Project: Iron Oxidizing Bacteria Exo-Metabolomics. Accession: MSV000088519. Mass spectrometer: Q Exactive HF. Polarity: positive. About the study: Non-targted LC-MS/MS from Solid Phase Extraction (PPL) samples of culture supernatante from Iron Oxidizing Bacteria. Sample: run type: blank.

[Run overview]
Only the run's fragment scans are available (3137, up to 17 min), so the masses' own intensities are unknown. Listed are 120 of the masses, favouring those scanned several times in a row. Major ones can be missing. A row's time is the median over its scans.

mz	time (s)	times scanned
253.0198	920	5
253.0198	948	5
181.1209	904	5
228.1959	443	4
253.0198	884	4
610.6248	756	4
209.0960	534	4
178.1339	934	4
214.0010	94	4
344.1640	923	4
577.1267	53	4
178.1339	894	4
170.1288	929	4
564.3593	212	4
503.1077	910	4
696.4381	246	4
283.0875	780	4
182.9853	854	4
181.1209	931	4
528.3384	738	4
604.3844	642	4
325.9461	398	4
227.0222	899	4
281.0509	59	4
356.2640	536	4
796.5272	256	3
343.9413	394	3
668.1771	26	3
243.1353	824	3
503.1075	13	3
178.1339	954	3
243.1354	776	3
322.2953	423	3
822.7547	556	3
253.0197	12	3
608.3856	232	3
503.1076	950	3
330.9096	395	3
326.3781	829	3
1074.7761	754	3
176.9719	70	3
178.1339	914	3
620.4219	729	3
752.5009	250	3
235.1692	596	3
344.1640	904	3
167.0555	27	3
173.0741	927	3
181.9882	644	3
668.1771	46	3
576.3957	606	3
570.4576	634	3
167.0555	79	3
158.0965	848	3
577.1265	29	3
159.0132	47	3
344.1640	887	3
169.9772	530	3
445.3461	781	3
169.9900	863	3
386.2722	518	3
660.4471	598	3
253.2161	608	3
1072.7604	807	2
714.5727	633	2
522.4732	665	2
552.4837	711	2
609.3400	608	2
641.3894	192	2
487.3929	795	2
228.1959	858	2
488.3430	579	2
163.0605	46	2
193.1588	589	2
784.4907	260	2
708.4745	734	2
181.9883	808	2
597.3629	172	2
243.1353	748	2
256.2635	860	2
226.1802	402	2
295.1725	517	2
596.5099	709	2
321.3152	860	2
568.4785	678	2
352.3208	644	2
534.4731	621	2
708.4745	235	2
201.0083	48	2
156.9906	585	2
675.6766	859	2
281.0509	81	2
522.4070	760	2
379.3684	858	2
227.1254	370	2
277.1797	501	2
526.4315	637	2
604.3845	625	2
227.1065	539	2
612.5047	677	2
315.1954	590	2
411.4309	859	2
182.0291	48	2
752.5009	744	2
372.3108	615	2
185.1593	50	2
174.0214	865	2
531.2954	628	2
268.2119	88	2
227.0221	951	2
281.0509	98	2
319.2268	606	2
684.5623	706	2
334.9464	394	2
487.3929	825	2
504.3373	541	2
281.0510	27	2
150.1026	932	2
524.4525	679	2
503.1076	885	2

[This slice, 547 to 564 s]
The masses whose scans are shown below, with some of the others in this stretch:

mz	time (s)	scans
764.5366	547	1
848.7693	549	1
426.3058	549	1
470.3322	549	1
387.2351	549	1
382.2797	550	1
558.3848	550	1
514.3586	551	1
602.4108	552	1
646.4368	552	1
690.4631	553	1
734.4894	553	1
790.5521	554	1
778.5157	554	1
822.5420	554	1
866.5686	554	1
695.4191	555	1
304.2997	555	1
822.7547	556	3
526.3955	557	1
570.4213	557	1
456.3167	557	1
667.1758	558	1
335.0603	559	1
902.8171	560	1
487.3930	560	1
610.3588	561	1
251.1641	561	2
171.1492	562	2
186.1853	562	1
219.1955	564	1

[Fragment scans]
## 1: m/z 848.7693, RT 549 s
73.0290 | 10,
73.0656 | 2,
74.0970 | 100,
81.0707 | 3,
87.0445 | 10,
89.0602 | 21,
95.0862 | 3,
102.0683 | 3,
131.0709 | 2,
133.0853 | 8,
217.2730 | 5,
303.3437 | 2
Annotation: Best ion formula, uncertain: C53H102NO6+. (p = 0.78).
Fragment ions: 73.0290 C3H5O2+; 74.0970 C4H12N+; 87.0445 C4H7O2+

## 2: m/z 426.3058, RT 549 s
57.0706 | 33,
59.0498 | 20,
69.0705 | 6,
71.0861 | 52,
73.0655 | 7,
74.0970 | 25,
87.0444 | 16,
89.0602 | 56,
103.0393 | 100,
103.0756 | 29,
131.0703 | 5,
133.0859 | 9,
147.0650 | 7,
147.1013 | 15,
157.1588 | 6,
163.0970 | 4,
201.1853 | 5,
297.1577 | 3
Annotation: The ion is C20H44NO8+. (p = 0.99).
Fragment ions: 57.0706 C4H9+; 59.0498 C3H7O+; 69.0705 C5H9+; 71.0861 C5H11+; 73.0655 C4H9O+; 87.0444 C4H7O2+; 89.0602 C4H9O2+; 103.0393 C4H7O3+; 103.0756 C5H11O2+; 131.0703 C6H11O3+; 133.0859 C6H13O3+; 147.0650 C6H11O4+; 147.1013 C7H15O3+; 157.1588 C10H21O+; 201.1853 C12H25O2+

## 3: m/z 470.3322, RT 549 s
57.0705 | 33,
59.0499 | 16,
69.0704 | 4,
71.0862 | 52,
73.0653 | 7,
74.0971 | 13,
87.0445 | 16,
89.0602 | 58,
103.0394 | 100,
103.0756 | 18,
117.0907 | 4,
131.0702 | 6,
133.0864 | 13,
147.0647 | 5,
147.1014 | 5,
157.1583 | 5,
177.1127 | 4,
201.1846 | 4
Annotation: [M+NH4]+ of C22H44O9; a weak lead is CCCCCCCCOCCOCCOCCOCCOCCOCCOCC(=O)O or something close to it. (p = 0.50).
Structure candidates for C22H44O9 [M+NH4]+, most likely first: CCCCCCCCOCCOCCOCCOCCOCCOCCOCC(=O)O: 41%; something else: 59%
Fragment ions: 57.0705 C4H9+; 59.0499 C3H7O+; 71.0862 C5H11+; 73.0653 C4H9O+; 87.0445 C4H7O2+; 89.0602 C4H9O2+; 103.0394 C4H7O3+; 103.0756 C5H11O2+; 131.0702 C6H11O3+; 133.0864 C6H13O3+; 147.0647 C6H11O4+; 147.1014 C7H15O3+; 157.1583 C10H21O+

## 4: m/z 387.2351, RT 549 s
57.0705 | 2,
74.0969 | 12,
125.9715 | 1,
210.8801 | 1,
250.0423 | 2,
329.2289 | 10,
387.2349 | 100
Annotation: The ion is C18H36NaO7+. Another ion of the same compound would help confirm this.

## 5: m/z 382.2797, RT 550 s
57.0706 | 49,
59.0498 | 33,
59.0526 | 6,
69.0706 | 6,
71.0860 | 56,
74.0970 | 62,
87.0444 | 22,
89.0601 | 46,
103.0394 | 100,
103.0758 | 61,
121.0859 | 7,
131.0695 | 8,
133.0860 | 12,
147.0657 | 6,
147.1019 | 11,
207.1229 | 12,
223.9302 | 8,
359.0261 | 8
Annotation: The ion is C18H40NO7+. (p = 0.99).
Fragment ions: 57.0706 C4H9+; 59.0498 C3H7O+; 69.0706 C5H9+; 71.0860 C5H11+; 87.0444 C4H7O2+; 89.0601 C4H9O2+; 103.0394 C4H7O3+; 103.0758 C5H11O2+; 121.0859 C5H13O3+; 133.0860 C6H13O3+; 147.0657 C6H11O4+; 147.1019 C7H15O3+; 207.1229 C9H19O5+ (loss of C9H21NO2)

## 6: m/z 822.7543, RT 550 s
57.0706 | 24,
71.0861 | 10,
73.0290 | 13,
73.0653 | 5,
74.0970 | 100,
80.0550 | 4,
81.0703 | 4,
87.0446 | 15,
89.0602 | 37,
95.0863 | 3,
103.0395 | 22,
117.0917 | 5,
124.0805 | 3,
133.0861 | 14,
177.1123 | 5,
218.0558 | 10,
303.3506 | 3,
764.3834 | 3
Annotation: Best ion formula, uncertain: C51H100NO6+. (p = 0.88).
Fragment ions: 57.0706 C4H9+; 71.0861 C5H11+; 73.0290 C3H5O2+; 73.0653 C4H9O+; 87.0446 C4H7O2+; 103.0395 C4H7O3+; 117.0917 C6H13O2+

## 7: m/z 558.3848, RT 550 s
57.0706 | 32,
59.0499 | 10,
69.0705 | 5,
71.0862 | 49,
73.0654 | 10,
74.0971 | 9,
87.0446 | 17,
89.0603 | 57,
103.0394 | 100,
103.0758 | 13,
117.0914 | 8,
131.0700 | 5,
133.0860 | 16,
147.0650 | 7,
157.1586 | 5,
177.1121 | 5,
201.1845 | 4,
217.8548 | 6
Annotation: [M+NH4]+ of C26H52O11; best candidate, uncertain: CCCCCCCCOCCOCCOCCOCCOCCOCCOCCOCCOCC(=O)O. (p = 0.52).
Structure candidates for C26H52O11 [M+NH4]+, most likely first: CCCCCCCCOCCOCCOCCOCCOCCOCCOCCOCCOCC(=O)O: 52%; something else: 48%
Fragment ions: 57.0706 C4H9+; 59.0499 C3H7O+; 69.0705 C5H9+; 71.0862 C5H11+; 73.0654 C4H9O+; 87.0446 C4H7O2+; 89.0603 C4H9O2+; 103.0394 C4H7O3+; 103.0758 C5H11O2+; 117.0914 C6H13O2+; 131.0700 C6H11O3+; 133.0860 C6H13O3+; 147.0650 C6H11O4+; 157.1586 C10H21O+; 177.1121 C8H17O4+

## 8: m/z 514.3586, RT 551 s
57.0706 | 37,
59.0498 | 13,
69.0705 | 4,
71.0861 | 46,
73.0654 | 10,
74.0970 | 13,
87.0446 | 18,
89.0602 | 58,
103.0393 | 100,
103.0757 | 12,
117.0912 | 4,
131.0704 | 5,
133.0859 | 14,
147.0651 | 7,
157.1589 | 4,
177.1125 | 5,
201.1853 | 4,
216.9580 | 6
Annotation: [M+NH4]+ of C24H48O10; best candidate, uncertain: CCCCCCCCOCCOCCOCCOCCOCCOCCOCCOCC(=O)O. (p = 0.64).
Structure candidates for C24H48O10 [M+NH4]+, most likely first: CCCCCCCCOCCOCCOCCOCCOCCOCCOCCOCC(=O)O: 64%; something else: 36%
Fragment ions: 57.0706 C4H9+; 59.0498 C3H7O+; 69.0705 C5H9+; 71.0861 C5H11+; 73.0654 C4H9O+; 87.0446 C4H7O2+; 89.0602 C4H9O2+; 103.0393 C4H7O3+; 103.0757 C5H11O2+; 117.0912 C6H13O2+; 131.0704 C6H11O3+; 133.0859 C6H13O3+; 147.0651 C6H11O4+; 177.1125 C8H17O4+

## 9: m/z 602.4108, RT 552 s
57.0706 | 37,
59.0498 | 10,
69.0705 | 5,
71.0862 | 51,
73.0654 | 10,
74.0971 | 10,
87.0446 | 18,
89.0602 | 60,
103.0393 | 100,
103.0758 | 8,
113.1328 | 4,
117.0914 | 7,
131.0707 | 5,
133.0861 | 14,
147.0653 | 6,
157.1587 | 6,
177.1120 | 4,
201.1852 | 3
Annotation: [M+NH4]+ of C28H56O12; best candidate, uncertain: CCCCCCCCOCCOCCOCCOCCOCCOCCOCCOCCOCCOCC(=O)O. (p = 0.63). Likely class: Carboxylic acids and derivatives.
Structure candidates for C28H56O12 [M+NH4]+, most likely first: CCCCCCCCOCCOCCOCCOCCOCCOCCOCCOCCOCCOCC(=O)O: 63%; something else: 37%
Fragment ions: 57.0706 C4H9+; 59.0498 C3H7O+; 69.0705 C5H9+; 71.0862 C5H11+; 73.0654 C4H9O+; 87.0446 C4H7O2+; 89.0602 C4H9O2+; 103.0393 C4H7O3+; 103.0758 C5H11O2+; 117.0914 C6H13O2+; 131.0707 C6H11O3+; 133.0861 C6H13O3+; 147.0653 C6H11O4+; 157.1587 C10H21O+; 177.1120 C8H17O4+

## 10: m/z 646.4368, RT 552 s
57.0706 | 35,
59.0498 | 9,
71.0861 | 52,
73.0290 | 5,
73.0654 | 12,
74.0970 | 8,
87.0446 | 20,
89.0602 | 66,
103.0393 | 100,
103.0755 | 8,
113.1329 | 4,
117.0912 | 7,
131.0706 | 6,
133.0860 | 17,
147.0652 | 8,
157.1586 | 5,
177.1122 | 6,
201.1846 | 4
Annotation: [M+NH4]+ of C30H60O13; best candidate, uncertain: CCCCCCCCOCCOCCOCCOCCOCCOCCOCCOCCOCCOCCOCC(=O)O. (p = 0.64).
Structure candidates for C30H60O13 [M+NH4]+, most likely first: CCCCCCCCOCCOCCOCCOCCOCCOCCOCCOCCOCCOCCOCC(=O)O: 64%; something else: 36%
Fragment ions: 57.0706 C4H9+; 59.0498 C3H7O+; 71.0861 C5H11+; 73.0290 C3H5O2+; 73.0654 C4H9O+; 87.0446 C4H7O2+; 89.0602 C4H9O2+; 103.0393 C4H7O3+; 103.0755 C5H11O2+; 113.1329 C8H17+; 117.0912 C6H13O2+; 131.0706 C6H11O3+; 133.0860 C6H13O3+; 147.0652 C6H11O4+; 157.1586 C10H21O+; 177.1122 C8H17O4+

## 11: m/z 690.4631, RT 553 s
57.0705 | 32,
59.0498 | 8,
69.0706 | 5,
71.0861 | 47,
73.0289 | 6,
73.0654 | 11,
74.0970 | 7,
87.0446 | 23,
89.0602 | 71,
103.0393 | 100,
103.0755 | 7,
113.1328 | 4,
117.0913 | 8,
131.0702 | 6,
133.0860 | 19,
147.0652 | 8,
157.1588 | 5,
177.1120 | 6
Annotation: [M+NH4]+ of C32H64O14, probably CCCCCCCCOCCOCCOCCOCCOCCOCCOCCOCCOCCOCCOCCOCC(=O)O. (p = 0.74).
Structure candidates for C32H64O14 [M+NH4]+, most likely first: CCCCCCCCOCCOCCOCCOCCOCCOCCOCCOCCOCCOCCOCCOCC(=O)O: 74%; something else: 26%
Fragment ions: 57.0705 C4H9+ from *CCCC; 59.0498 C3H7O+; 69.0706 C5H9+; 71.0861 C5H11+ from *CCCCC; 73.0289 C3H5O2+; 73.0654 C4H9O+; 87.0446 C4H7O2+; 89.0602 C4H9O2+; 103.0393 C4H7O3+ from *CCOCC(=O)O; 103.0755 C5H11O2+; 117.0913 C6H13O2+; 131.0702 C6H11O3+; 133.0860 C6H13O3+; 147.0652 C6H11O4+ from *CCOCCOCC(=O)O; 157.1588 C10H21O+ from *CCOCCCCCCCC; 177.1120 C8H17O4+

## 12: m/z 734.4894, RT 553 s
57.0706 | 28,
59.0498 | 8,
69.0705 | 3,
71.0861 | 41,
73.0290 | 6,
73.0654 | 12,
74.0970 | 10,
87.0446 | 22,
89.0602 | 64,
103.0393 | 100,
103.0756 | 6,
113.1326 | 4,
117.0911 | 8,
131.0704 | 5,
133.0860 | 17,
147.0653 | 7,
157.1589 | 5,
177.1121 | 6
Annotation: [M+NH4]+ of C34H68O15; best candidate, uncertain: CCCCCCCCOCCOCCOCCOCCOCCOCCOCCOCCOCCOCCOCCOCCOCC(=O)O. (p = 0.63).
Structure candidates for C34H68O15 [M+NH4]+, most likely first: CCCCCCCCOCCOCCOCCOCCOCCOCCOCCOCCOCCOCCOCCOCCOCC(=O)O: 63%; something else: 37%
Fragment ions: 57.0706 C4H9+; 59.0498 C3H7O+; 71.0861 C5H11+; 73.0290 C3H5O2+; 73.0654 C4H9O+; 87.0446 C4H7O2+; 89.0602 C4H9O2+; 103.0393 C4H7O3+; 103.0756 C5H11O2+; 113.1326 C8H17+; 117.0911 C6H13O2+; 131.0704 C6H11O3+; 133.0860 C6H13O3+; 147.0653 C6H11O4+; 157.1589 C10H21O+; 177.1121 C8H17O4+

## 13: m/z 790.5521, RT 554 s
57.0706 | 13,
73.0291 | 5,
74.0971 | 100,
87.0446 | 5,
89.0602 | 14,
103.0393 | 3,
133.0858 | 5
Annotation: Best ion formula, uncertain: C38H80NO15+. The call may need more than this one scan. (p = 0.76).
Fragment ions: 57.0706 C4H9+; 73.0291 C3H5O2+; 87.0446 C4H7O2+; 89.0602 C4H9O2+; 133.0858 C6H13O3+

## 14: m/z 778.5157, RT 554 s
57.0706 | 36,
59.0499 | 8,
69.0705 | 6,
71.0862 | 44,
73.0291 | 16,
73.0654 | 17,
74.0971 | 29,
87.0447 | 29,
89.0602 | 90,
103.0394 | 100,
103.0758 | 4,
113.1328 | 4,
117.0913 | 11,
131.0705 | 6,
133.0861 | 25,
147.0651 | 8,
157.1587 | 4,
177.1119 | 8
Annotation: Best ion formula, uncertain: C36H76NO16+. (p = 0.51).
Fragment ions: 57.0706 C4H9+; 59.0499 C3H7O+; 69.0705 C5H9+; 71.0862 C5H11+; 73.0291 C3H5O2+; 73.0654 C4H9O+; 87.0447 C4H7O2+; 89.0602 C4H9O2+; 103.0394 C4H7O3+; 103.0758 C5H11O2+; 113.1328 C8H17+; 117.0913 C6H13O2+; 131.0705 C6H11O3+; 133.0861 C6H13O3+; 147.0651 C6H11O4+; 157.1587 C10H21O+; 177.1119 C8H17O4+

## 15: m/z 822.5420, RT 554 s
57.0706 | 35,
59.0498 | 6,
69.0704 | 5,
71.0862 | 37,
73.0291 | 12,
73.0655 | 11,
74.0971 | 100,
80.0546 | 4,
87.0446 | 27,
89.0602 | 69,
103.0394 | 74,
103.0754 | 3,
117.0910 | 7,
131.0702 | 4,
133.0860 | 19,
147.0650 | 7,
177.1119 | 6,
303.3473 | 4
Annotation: Best ion formula, uncertain: C38H80NO17+. (p = 0.51).
Fragment ions: 57.0706 C4H9+; 59.0498 C3H7O+; 69.0704 C5H9+; 71.0862 C5H11+; 73.0291 C3H5O2+; 73.0655 C4H9O+; 87.0446 C4H7O2+; 89.0602 C4H9O2+; 103.0394 C4H7O3+; 117.0910 C6H13O2+; 133.0860 C6H13O3+; 147.0650 C6H11O4+; 177.1119 C8H17O4+

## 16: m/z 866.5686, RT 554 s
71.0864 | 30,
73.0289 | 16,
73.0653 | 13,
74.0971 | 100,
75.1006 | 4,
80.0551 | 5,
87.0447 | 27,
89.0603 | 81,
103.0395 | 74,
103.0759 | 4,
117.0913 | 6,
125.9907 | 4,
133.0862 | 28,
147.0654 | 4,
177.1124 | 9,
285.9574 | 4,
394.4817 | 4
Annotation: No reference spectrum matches. No formula scored well. By mass alone: 133.0862 C6H13O3+, 117.0913 C6H13O2+, 103.0395 C4H7O3+, 89.0603 C4H9O2+, 87.0447 C4H7O2+, 74.0971 C4H12N+, 73.0653 C4H9O+, 73.0289 C3H5O2+.

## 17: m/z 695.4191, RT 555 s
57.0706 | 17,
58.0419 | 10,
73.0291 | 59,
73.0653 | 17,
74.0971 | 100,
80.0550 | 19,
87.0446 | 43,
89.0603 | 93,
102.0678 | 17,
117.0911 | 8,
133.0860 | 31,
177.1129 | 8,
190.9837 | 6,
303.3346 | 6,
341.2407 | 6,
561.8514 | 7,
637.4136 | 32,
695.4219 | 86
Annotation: Elutes with scan 11, and the two masses fit one molecule, C32H64O14, as [M+NH4]+ there and [M+Na]+ here. That would make the ion C32H64NaO14+.
Fragment ions: 57.0706 C4H9+; 73.0291 C3H5O2+; 73.0653 C4H9O+; 87.0446 C4H7O2+; 89.0603 C4H9O2+; 117.0911 C6H13O2+; 133.0860 C6H13O3+; 177.1129 C8H17O4+; 190.9837 C5H3O8+; 637.4136 C30H62NaO12+ (loss of C2H2O2); 695.4219 C32H64NaO14+ precursor

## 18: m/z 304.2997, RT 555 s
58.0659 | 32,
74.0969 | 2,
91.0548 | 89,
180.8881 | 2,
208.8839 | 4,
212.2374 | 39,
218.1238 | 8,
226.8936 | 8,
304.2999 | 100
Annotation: Benzododecinium, CCCCCCCCCCCC[N+](C)(C)Cc1ccccc1 or a close isomer (C21H38N, [M]+). (p = 0.96).
Fragment ions: 58.0659 C3H8N+; 91.0548 C7H7+; 212.2374 C14H30N+ (loss of C7H8); 304.2999 C21H38N+ precursor

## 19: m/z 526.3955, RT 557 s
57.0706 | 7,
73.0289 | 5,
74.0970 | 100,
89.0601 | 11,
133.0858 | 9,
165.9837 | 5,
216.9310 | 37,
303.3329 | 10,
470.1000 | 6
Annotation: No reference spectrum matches. No formula scored well. By mass alone: 89.0601 C4H9O2+, 74.0970 C4H12N+, 57.0706 C4H9+.

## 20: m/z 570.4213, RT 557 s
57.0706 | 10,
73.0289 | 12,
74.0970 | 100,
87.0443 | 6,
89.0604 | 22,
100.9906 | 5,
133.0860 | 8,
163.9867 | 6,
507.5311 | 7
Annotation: Best ion formula, uncertain: C28H60NO10+. The call may need more than this one scan. (p = 0.73).
Fragment ions: 57.0706 C4H9+; 73.0289 C3H5O2+; 87.0443 C4H7O2+; 89.0604 C4H9O2+; 133.0860 C6H13O3+

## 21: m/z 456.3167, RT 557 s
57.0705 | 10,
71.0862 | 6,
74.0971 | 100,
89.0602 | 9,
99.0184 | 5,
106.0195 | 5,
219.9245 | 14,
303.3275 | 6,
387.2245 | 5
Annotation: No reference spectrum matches. Candidate ion formulas, none certain: C21H46NO9+, score 0.51. Assuming C21H46NO9+: fragment formulas: 89.0602 C4H9O2+, 71.0862 C5H11+, 57.0705 C4H9+.

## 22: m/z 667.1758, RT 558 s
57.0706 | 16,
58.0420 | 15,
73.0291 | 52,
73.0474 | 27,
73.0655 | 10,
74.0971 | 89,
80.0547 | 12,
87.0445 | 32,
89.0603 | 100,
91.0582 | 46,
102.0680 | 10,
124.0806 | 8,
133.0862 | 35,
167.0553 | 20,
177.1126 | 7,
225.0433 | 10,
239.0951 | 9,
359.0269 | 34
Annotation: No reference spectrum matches. No formula scored well. By mass alone: 133.0862 C6H13O3+, 89.0603 C4H9O2+, 87.0445 C4H7O2+, 74.0971 C4H12N+, 73.0655 C4H9O+, 73.0291 C3H5O2+, 57.0706 C4H9+.

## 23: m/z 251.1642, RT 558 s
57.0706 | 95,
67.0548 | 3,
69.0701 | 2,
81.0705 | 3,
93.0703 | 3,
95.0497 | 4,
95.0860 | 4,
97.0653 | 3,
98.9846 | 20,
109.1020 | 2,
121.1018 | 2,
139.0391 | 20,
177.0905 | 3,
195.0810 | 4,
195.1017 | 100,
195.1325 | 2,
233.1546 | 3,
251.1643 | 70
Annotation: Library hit: 3,5-Di-Tert-Butyl-4-Hydroxybenzoic Acid; C15H22O3; [M+H]+; CC(C)(C)c1cc(C(=O)O)cc(C(C)(C)C)c1O.
Fragment ions: 57.0706 C4H9+ from *C(C)(C)C; 95.0497 C6H7O+ (loss of C9H16O2); 139.0391 C7H7O3+ (loss of C8H16); 195.1017 C11H15O3+ from *c1cc(C(=O)O)cc(C(C)(C)C)c1O; 233.1546 C15H21O2+ (loss of H2O); 251.1643 C15H23O3+ precursor

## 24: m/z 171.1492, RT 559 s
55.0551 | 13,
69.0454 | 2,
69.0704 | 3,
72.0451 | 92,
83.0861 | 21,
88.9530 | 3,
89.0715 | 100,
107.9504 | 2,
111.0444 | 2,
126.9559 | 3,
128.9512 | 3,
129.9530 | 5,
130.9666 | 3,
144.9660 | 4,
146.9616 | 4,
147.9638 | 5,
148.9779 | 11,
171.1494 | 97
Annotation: Likely formula C9H18N2O ([M+H]+, ion C9H19N2O+). (p = 0.92).
Structure candidates for C9H18N2O [M+H]+, most likely first: 3-Cyclohexyl-1,1-dimethylurea, CN(C)C(=O)NC1CCCCC1: 50%; something else: 50%
Fragment ions: 55.0551 C4H7+ (loss of C5H12N2O); 72.0451 C3H6NO+ (loss of C6H13N); 83.0861 C6H11+ (loss of C3H8N2O); 89.0715 C3H9N2O+ (loss of C6H10); 171.1494 C9H19N2O+ precursor

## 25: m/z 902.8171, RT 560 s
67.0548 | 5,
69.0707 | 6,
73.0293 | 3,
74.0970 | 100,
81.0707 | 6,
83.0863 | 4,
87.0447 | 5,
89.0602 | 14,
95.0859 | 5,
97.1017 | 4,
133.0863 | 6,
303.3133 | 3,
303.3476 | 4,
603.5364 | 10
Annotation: The ion is C57H108NO6+. (p = 0.98).
Fragment ions: 67.0548 C5H7+; 69.0707 C5H9+; 81.0707 C6H9+; 83.0863 C6H11+; 87.0447 C4H7O2+; 95.0859 C7H11+; 603.5364 C39H71O4+

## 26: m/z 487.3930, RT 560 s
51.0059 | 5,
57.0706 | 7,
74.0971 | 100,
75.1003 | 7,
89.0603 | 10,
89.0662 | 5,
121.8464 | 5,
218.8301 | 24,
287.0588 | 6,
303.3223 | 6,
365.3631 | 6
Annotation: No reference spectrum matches. Candidate ion formulas, none certain: C27H55N2O3S+, score 0.24. By mass alone: 89.0603 C4H9O2+, 74.0971 C4H12N+, 57.0706 C4H9+.

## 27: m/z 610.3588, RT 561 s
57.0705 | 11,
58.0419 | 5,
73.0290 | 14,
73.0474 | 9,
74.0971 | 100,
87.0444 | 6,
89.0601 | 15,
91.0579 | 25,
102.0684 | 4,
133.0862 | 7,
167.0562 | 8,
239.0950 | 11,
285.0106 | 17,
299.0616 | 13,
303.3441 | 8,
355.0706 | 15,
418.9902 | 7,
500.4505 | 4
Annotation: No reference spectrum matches. No formula scored well. By mass alone: 133.0862 C6H13O3+, 89.0601 C4H9O2+, 87.0444 C4H7O2+, 74.0971 C4H12N+, 73.0290 C3H5O2+, 57.0705 C4H9+.

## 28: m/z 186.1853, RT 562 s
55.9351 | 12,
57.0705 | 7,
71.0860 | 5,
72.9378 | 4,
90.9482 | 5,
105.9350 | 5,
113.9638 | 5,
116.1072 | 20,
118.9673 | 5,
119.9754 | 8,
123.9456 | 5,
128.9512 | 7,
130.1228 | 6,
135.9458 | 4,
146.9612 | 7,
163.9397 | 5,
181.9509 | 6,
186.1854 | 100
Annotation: Likely formula C11H23NO ([M+H]+, ion C11H24NO+).

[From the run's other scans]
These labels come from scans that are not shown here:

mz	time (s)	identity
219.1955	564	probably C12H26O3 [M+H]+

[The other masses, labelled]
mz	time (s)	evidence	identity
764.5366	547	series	likely a PEG-type polymer or detergent, one of a series 44.026 Da apart in neutral mass
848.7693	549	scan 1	tentatively C53H102NO6+
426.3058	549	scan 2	C20H44NO8+, in a PEG-type series, so probably a contaminant
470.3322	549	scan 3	tentatively CCCCCCCCOCCOCCOCCOCCOCCOCCOCC(=O)O or an isomer, C22H44O9 [M+NH4]+, usually a lab contaminant
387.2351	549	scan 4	probably C18H36NaO7+
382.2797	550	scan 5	C18H40NO7+, in a PEG-type series, so probably a contaminant
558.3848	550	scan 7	tentatively CCCCCCCCOCCOCCOCCOCCOCCOCCOCCOCCOCC(=O)O, C26H52O11 [M+NH4]+, usually a lab contaminant
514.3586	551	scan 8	tentatively CCCCCCCCOCCOCCOCCOCCOCCOCCOCCOCC(=O)O, C24H48O10 [M+NH4]+, usually a lab contaminant
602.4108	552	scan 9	tentatively CCCCCCCCOCCOCCOCCOCCOCCOCCOCCOCCOCCOCC(=O)O, C28H56O12 [M+NH4]+, usually a lab contaminant
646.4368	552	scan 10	tentatively CCCCCCCCOCCOCCOCCOCCOCCOCCOCCOCCOCCOCCOCC(=O)O, C30H60O13 [M+NH4]+, usually a lab contaminant
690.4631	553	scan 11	likely CCCCCCCCOCCOCCOCCOCCOCCOCCOCCOCCOCCOCCOCCOCC(=O)O, C32H64O14 [M+NH4]+, usually a lab contaminant
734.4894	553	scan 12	tentatively CCCCCCCCOCCOCCOCCOCCOCCOCCOCCOCCOCCOCCOCCOCCOCC(=O)O, C34H68O15 [M+NH4]+, usually a lab contaminant
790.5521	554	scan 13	tentatively C38H80NO15+
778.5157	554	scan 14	tentatively C36H76NO16+, in a PEG-type series, so probably a contaminant
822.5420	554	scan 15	tentatively C38H80NO17+, in a PEG-type series, so probably a contaminant
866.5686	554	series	likely a PEG-type polymer or detergent, one of a series 44.026 Da apart in neutral mass
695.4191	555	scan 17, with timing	probably [M+Na]+ of the molecule that gives 690.4631 (C32H64O14), usually a lab contaminant
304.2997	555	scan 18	Benzododecinium or an isomer, C21H38N [M]+, usually a lab contaminant
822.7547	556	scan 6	tentatively C51H100NO6+
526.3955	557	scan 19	not assigned
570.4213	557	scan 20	tentatively C28H60NO10+
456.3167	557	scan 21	not assigned
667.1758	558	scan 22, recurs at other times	not assigned (perhaps background, or a peak's tail)
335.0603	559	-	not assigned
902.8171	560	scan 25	C57H108NO6+
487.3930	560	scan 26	not assigned
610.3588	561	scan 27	not assigned
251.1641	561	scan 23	putatively 3,5-Di-Tert-Butyl-4-Hydroxybenzoic Acid, C15H22O3 [M+H]+, usually a lab contaminant
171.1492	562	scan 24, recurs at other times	probably C9H18N2O [M+H]+ (perhaps background, or a peak's tail)
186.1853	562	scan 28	probably C11H23NO [M+H]+

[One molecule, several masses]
- At 553 s, 2 masses probably come from one molecule, likely CCCCCCCCOCCOCCOCCOCCOCCOCCOCCOCCOCCOCCOCCOCC(=O)O (C32H64O14), usually a lab contaminant: 690.4631 [M+NH4]+ and 695.4191 [M+Na]+.